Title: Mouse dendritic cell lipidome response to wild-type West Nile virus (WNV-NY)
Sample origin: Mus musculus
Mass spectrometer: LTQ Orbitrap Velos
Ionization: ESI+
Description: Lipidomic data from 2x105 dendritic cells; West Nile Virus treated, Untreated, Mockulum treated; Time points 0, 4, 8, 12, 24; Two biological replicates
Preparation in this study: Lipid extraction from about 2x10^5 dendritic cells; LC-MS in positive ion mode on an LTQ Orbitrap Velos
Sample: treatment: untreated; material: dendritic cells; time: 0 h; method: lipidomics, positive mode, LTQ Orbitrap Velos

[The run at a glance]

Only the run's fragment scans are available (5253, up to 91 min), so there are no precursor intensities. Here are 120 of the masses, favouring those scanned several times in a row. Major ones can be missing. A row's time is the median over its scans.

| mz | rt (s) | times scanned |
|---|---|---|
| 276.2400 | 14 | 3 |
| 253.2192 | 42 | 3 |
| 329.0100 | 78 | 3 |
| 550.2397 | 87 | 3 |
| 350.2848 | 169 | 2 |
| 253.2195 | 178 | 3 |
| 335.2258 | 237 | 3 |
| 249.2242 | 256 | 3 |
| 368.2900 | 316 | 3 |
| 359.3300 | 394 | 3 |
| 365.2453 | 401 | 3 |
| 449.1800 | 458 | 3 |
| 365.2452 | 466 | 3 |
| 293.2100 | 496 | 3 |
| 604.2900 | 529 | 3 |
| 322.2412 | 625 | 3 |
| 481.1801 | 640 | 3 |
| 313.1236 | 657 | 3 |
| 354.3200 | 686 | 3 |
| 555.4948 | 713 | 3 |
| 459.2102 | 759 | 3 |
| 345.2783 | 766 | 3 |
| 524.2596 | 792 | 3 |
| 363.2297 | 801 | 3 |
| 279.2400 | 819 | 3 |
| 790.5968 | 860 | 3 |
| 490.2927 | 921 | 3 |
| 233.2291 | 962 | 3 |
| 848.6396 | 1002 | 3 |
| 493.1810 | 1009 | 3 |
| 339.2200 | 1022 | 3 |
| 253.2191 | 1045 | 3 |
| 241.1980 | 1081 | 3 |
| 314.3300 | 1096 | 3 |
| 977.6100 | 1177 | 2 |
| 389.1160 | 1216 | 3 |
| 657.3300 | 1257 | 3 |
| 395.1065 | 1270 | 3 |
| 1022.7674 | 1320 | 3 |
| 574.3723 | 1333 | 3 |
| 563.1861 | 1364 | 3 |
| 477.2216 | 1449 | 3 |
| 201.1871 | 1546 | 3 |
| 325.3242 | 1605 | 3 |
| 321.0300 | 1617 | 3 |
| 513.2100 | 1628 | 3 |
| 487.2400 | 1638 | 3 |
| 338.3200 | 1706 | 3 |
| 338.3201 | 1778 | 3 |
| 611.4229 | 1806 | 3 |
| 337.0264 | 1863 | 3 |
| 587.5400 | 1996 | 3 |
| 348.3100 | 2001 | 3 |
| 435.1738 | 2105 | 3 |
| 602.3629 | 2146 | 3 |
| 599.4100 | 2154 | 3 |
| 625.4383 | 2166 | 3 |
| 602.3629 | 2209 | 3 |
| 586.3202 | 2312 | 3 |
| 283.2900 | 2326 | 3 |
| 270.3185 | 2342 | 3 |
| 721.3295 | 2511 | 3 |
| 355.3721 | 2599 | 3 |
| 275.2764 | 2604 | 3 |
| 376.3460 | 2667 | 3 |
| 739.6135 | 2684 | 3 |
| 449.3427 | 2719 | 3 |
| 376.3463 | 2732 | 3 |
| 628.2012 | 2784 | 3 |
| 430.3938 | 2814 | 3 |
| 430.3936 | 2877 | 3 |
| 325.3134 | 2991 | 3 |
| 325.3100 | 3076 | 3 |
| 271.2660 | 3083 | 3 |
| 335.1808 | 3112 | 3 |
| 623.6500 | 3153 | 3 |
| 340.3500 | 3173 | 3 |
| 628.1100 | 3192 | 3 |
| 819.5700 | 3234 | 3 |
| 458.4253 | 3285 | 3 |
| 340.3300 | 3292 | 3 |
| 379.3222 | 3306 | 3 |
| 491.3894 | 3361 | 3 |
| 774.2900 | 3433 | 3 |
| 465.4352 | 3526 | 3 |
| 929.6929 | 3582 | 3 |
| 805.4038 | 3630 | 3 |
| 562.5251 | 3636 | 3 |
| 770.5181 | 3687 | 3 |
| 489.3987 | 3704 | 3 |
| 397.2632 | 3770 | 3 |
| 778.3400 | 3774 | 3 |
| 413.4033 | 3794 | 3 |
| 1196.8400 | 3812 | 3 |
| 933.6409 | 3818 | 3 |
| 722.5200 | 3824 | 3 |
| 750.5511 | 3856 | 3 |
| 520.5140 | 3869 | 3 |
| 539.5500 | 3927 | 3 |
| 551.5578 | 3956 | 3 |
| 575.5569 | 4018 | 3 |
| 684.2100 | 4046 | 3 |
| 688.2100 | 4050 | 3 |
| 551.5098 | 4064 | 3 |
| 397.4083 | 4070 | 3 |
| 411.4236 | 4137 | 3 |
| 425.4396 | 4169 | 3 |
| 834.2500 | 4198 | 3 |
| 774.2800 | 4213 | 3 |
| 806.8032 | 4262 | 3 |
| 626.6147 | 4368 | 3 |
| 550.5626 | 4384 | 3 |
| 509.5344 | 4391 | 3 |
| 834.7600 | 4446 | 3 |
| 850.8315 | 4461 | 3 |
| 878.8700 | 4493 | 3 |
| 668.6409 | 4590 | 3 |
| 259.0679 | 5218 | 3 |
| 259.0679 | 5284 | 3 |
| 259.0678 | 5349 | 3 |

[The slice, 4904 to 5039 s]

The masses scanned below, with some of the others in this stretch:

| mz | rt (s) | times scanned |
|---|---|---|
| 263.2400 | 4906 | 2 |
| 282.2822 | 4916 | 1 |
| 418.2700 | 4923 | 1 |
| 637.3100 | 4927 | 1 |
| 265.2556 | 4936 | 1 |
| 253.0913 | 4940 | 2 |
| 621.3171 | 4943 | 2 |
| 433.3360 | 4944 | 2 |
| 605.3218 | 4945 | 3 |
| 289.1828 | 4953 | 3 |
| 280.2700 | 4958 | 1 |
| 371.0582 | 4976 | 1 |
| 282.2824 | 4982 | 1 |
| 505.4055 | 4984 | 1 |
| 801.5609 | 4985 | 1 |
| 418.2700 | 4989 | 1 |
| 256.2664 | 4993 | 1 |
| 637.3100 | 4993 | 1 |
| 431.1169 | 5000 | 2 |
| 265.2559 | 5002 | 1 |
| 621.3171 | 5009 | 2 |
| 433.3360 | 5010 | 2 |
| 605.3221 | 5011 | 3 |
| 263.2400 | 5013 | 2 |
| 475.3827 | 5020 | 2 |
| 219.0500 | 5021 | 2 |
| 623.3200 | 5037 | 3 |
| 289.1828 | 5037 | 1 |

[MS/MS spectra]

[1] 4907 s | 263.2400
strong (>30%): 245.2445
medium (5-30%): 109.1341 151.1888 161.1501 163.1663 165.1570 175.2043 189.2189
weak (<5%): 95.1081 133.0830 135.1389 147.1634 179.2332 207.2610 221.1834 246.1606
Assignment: Composition C18H31O+; not identified further. This scan alone may not settle the call. Much of the strong signal is not assigned to this ion.

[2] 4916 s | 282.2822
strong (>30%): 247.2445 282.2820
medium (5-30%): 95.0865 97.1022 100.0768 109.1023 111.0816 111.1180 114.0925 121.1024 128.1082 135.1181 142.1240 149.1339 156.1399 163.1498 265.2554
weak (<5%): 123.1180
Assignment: Tentatively the lipid FA 18:1 amide (C18H35NO, [M+H]+). (p = 0.53).
Peak assignments: 95.0865 = C7H11+; 97.1022 = C7H13+; 100.0768 = C5H10NO+; 109.1023 = C8H13+; 111.0816 = C7H11O+; 111.1180 = C8H15+; 114.0925 = C6H12NO+; 121.1024 = C9H13+; 123.1180 = C9H15+; 128.1082 = C7H14NO+; 135.1181 = C10H15+; 142.1240 = C8H16NO+; 149.1339 = C11H17+; 156.1399 = C9H18NO+; 247.2445 = C18H31+; 265.2554 = C18H33O+; 282.2820 = C18H36NO+ (precursor)

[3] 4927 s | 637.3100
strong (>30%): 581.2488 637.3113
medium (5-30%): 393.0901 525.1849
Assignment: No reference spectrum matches. Formula candidates: C29H49O15+ 0.35. Losses from the precursor: C4H8 to 581.2488.

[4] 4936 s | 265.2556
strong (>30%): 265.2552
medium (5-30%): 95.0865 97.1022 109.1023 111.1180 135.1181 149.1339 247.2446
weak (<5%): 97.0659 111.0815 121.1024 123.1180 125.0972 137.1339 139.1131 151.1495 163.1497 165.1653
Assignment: Composition C18H33O+; not identified further. (p = 1.00). Likely class: Fatty Acyls.
Peak assignments: 95.0865 = C7H11+; 97.0659 = C6H9O+; 97.1022 = C7H13+; 109.1023 = C8H13+; 111.0815 = C7H11O+; 111.1180 = C8H15+; 121.1024 = C9H13+; 123.1180 = C9H15+; 125.0972 = C8H13O+; 135.1181 = C10H15+; 137.1339 = C10H17+; 139.1131 = C9H15O+; 149.1339 = C11H17+; 151.1495 = C11H19+; 163.1497 = C12H19+; 165.1653 = C12H21+; 247.2446 = C18H31+; 265.2552 = C18H33O+ (precursor)

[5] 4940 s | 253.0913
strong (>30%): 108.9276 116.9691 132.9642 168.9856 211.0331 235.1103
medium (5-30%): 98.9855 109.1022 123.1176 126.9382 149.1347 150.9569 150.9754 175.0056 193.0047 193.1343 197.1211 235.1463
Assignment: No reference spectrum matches. No confident formula. Small ions: 149.1347 C11H17+, 109.1022 C8H13+.

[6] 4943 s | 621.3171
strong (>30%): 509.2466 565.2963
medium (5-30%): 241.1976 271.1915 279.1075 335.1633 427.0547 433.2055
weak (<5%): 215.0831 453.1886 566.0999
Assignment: Composition C33H51O7P2+; not identified further. This scan alone may not settle the call.

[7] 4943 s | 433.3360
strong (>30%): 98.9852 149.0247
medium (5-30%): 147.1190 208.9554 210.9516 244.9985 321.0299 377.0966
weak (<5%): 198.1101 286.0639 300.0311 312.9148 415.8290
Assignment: Ion formula probably C27H45O4+.

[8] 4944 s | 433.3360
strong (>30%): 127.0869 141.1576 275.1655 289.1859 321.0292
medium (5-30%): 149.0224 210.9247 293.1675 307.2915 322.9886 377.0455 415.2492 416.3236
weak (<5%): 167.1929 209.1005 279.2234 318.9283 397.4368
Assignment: Ion formula probably C27H45O4+. Much of the strong signal is not assigned to this ion.

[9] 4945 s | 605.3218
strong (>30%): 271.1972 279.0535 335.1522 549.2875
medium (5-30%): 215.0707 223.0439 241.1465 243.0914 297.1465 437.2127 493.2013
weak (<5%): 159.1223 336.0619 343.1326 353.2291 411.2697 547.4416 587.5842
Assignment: Composition C33H51O6P2+; not identified further. This scan alone may not settle the call.

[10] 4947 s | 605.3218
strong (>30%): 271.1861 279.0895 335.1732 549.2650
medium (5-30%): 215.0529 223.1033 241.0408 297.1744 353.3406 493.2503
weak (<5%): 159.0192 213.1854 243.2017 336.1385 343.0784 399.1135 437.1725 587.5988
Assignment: Likely Bis (2,4-di-tert-butylphenyl) pentaerythritol diphosphite, CC(C)(C)c1ccc(OP2OCC3(CO2)COP(Oc2ccc(C(C)(C)C)cc2C(C)(C)C)OC3)c(C(C)(C)C)c1 (C33H50O6P2, [M+H]+). (p = 0.73). Likely class: Benzene and substituted derivatives. This scan alone may not settle the call.
Chance of each structure for C33H50O6P2 [M+H]+: Bis (2,4-di-tert-butylphenyl) pentaerythritol diphosphite, CC(C)(C)c1ccc(OP2OCC3(CO2)COP(Oc2ccc(C(C)(C)C)cc2C(C)(C)C)OC3)c(C(C)(C)C)c1 (0.73); other (0.27)
Peak assignments: 241.0408 = C7H15O5P2+; 437.1725 = C22H31O5P2+

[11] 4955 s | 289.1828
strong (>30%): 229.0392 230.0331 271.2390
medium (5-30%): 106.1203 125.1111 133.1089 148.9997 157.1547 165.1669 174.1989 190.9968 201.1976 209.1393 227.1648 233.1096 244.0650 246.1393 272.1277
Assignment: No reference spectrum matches. No confident formula. Small ions: 174.1989 C9H24N3+, 165.1669 C12H21+.

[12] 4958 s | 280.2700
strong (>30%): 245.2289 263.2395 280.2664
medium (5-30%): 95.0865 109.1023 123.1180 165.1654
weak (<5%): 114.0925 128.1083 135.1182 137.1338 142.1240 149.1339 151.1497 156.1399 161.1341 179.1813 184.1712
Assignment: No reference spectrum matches. No confident formula.

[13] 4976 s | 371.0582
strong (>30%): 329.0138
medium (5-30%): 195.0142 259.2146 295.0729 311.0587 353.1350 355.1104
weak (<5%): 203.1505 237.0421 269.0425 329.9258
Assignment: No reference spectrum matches. Formula candidates: C14H15N2O8S+ 0.28. Losses from the precursor: C3H6 to 329.0138.

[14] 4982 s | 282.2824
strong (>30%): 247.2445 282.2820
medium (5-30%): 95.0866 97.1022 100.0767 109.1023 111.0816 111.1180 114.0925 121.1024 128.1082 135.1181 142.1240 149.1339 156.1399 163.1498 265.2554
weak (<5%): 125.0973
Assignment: Tentatively the lipid FA 18:1 amide (C18H35NO, [M+H]+). (p = 0.53).
Peak assignments: 95.0866 = C7H11+; 97.1022 = C7H13+; 100.0767 = C5H10NO+; 109.1023 = C8H13+; 111.0816 = C7H11O+; 111.1180 = C8H15+; 114.0925 = C6H12NO+; 121.1024 = C9H13+; 125.0973 = C8H13O+; 128.1082 = C7H14NO+; 135.1181 = C10H15+; 142.1240 = C8H16NO+; 149.1339 = C11H17+; 156.1399 = C9H18NO+; 247.2445 = C18H31+; 265.2554 = C18H33O+; 282.2820 = C18H36NO+ (precursor)

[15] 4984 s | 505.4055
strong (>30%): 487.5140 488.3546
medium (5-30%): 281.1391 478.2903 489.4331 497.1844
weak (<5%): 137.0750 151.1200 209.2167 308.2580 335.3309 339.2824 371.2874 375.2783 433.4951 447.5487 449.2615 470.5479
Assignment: Ion formula probably C30H53N2O4+. This scan alone may not settle the call. Much of the strong signal is not assigned to this ion.

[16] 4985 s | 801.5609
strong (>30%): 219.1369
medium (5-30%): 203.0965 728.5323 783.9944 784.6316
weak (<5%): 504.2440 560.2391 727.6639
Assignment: Tentatively Irganox 3114, CC(C)(C)c1cc(Cn2c(=O)n(Cc3cc(C(C)(C)C)c(O)c(C(C)(C)C)c3)c(=O)n(Cc3cc(C(C)(C)C)c(O)c(C(C)(C)C)c3)c2=O)cc(C(C)(C)C)c1O (C48H69N3O6, [M+NH4]+). This scan alone may not settle the call. (p = 0.69).
Chance of each structure for C48H69N3O6 [M+NH4]+: Irganox 3114, CC(C)(C)c1cc(Cn2c(=O)n(Cc3cc(C(C)(C)C)c(O)c(C(C)(C)C)c3)c(=O)n(Cc3cc(C(C)(C)C)c(O)c(C(C)(C)C)c3)c2=O)cc(C(C)(C)C)c1O (0.69); other (0.31)
Peak assignments: 219.1369 = C9H19N2O4+; 728.5323 = C47H70NO5+

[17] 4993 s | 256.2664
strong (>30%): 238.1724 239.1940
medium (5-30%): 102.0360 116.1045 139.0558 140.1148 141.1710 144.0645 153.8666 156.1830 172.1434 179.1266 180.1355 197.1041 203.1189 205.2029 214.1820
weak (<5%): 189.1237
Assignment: Ion formula probably C16H34NO+. This scan alone may not settle the call. Much of the strong signal is not assigned to this ion.

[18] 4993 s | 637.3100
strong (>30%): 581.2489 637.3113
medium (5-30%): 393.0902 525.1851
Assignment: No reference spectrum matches. Formula candidates: C29H49O15+ 0.35. Losses from the precursor: C4H8 to 581.2489.

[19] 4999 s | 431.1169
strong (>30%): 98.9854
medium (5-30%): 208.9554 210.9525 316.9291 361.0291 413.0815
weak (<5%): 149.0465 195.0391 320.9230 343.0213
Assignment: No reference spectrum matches. Formula candidates: C18H24KN4O4S+ 0.70. The first would be C18H24N4O4S as [M+K]+. If C18H24KN4O4S+: fragment formulas: 208.9554 C4H2KN4O2S+, 98.9854 C2H4KO2+.

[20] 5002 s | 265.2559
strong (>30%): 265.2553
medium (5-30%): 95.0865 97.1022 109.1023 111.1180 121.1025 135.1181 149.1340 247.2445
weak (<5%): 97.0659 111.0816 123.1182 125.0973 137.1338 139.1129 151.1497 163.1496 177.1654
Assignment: Composition C18H33O+; not identified further. (p = 1.00). Likely class: Fatty Acyls.
Peak assignments: 95.0865 = C7H11+; 97.0659 = C6H9O+; 97.1022 = C7H13+; 109.1023 = C8H13+; 111.0816 = C7H11O+; 111.1180 = C8H15+; 121.1025 = C9H13+; 123.1182 = C9H15+; 125.0973 = C8H13O+; 135.1181 = C10H15+; 137.1338 = C10H17+; 139.1129 = C9H15O+; 149.1340 = C11H17+; 151.1497 = C11H19+; 163.1496 = C12H19+; 177.1654 = C13H21+; 247.2445 = C18H31+; 265.2553 = C18H33O+ (precursor)

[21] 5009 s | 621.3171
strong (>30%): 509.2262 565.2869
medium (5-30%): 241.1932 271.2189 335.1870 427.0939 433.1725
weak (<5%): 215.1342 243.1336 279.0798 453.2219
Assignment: C33H51O7P2+; most likely C33H50O7P2 as [M+H]+. No structure assigned. (p = 0.89). Likely class: Benzene and substituted derivatives. This scan alone may not settle the call.
Chance of each structure for C33H50O7P2 [M+H]+: CC(C)(C)c1ccc(OP2OCC3(CO2)COP(=O)(Oc2ccc(C(C)(C)C)cc2C(C)(C)C)OC3)c(C(C)(C)C)c1 (0.29); CC(C)(C)c1ccc(OP2(=O)OCC3(CO2)COP(=O)(c2ccc(C(C)(C)C)cc2C(C)(C)C)OC3)c(C(C)(C)C)c1 (in silico) (0.03); other (0.68)
Peak assignments: 433.1725 = C23H31O4P2+; 509.2262 = C26H39O6P2+; 565.2869 = C30H47O6P2+

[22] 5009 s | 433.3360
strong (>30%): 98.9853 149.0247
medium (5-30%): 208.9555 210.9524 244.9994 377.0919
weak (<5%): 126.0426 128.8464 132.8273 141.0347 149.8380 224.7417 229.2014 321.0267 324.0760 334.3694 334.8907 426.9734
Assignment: Ion formula probably C27H45O4+. Much of the strong signal is not assigned to this ion.

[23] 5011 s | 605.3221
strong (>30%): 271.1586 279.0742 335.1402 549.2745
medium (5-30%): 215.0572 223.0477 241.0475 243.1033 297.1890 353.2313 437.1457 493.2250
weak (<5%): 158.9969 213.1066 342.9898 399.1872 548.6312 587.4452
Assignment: Composition C33H51O6P2+; not identified further. This scan alone may not settle the call.

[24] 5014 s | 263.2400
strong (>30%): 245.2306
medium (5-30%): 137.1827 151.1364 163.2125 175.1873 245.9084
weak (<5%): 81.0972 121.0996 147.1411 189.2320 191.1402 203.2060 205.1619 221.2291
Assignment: Ion formula probably C18H31O+. (p = 0.61).
Chance of each structure for C18H30O [M+H]+: CCCCC1=CCCC2(C)CCC3CC12OC3(C)C (0.22); other (0.78)
Peak assignments: 245.2306 = C18H29+

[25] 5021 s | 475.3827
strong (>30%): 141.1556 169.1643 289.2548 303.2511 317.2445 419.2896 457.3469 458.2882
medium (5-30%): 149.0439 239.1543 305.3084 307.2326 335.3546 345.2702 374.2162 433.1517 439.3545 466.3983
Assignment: Ion formula probably C30H51O4+. Much of the strong signal is not assigned to this ion.

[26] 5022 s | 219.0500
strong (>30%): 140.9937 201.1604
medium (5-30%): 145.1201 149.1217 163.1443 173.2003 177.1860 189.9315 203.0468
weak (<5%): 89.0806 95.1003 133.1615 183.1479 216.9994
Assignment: Composition C12H11O2S+; not identified further. This scan alone may not settle the call. Much of the strong signal is not assigned to this ion.

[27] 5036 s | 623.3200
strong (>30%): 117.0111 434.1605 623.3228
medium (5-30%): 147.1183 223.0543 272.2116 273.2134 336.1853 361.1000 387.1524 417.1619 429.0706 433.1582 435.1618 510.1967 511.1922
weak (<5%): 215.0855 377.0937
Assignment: Ion formula probably C33H51O7P2+. What was isolated is the M+2 isotope of that ion. (p = 0.52)

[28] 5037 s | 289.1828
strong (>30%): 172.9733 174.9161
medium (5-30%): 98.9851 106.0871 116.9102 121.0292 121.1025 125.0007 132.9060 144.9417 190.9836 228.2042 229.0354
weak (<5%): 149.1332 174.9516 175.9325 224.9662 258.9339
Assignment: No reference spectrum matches. No confident formula. Small ions: 121.1025 C9H13+.

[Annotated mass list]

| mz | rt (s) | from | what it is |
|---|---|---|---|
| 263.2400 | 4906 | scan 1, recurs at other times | probably C18H31O+ (the spectrum may be mixed) (perhaps background, or a peak's tail) |
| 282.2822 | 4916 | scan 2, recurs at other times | tentatively FA 18:1 amide, C18H35NO [M+H]+, usually a lab contaminant (perhaps background, or a peak's tail) |
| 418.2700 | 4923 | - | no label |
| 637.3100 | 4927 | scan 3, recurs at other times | no label (perhaps background, or a peak's tail) |
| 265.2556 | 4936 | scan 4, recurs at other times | C18H33O+ (perhaps background, or a peak's tail) |
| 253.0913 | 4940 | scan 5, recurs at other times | no label (perhaps background, or a peak's tail) |
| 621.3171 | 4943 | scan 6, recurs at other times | probably C33H51O7P2+ (perhaps background, or a peak's tail) |
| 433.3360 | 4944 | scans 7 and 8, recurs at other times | tentatively C27H45O4+ (perhaps background, or a peak's tail) |
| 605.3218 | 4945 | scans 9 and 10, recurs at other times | likely Bis (2,4-di-tert-butylphenyl) pentaerythritol diphosphite, C33H50O6P2 [M+H]+, usually a lab contaminant (perhaps background, or a peak's tail) |
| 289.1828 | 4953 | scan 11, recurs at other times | no label (perhaps background, or a peak's tail) |
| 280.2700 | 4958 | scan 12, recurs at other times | no label (perhaps background, or a peak's tail) |
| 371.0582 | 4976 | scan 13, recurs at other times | no label (perhaps background, or a peak's tail) |
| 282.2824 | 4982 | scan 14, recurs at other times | tentatively FA 18:1 amide, C18H35NO [M+H]+, usually a lab contaminant (perhaps background, or a peak's tail) |
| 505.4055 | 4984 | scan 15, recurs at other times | tentatively C30H53N2O4+ (the spectrum may be mixed) (perhaps background, or a peak's tail) |
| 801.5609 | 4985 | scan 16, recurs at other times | tentatively Irganox 3114, C48H69N3O6 [M+NH4]+, usually a lab contaminant (perhaps background, or a peak's tail) |
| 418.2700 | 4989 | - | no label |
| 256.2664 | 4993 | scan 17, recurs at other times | tentatively C16H34NO+ (the spectrum may be mixed) (perhaps background, or a peak's tail) |
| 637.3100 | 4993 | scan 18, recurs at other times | no label (perhaps background, or a peak's tail) |
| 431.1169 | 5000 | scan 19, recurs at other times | no label (perhaps background, or a peak's tail) |
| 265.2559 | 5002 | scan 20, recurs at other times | C18H33O+ (perhaps background, or a peak's tail) |
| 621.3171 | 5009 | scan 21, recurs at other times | probably C33H50O7P2 [M+H]+ (perhaps background, or a peak's tail) |
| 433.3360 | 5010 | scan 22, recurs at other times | tentatively C27H45O4+ (the spectrum may be mixed) (perhaps background, or a peak's tail) |
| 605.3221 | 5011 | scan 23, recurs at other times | probably C33H51O6P2+ (perhaps background, or a peak's tail) |
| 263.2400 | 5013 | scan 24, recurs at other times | tentatively C18H31O+ (perhaps background, or a peak's tail) |
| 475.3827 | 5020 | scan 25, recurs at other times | tentatively C30H51O4+ (the spectrum may be mixed) (perhaps background, or a peak's tail) |
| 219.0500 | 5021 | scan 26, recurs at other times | probably C12H11O2S+ (the spectrum may be mixed) (perhaps background, or a peak's tail) |
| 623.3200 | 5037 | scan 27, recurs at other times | perhaps an isotope peak of C33H51O7P2+ (perhaps background, or a peak's tail) |
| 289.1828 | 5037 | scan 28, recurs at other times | no label (perhaps background, or a peak's tail) |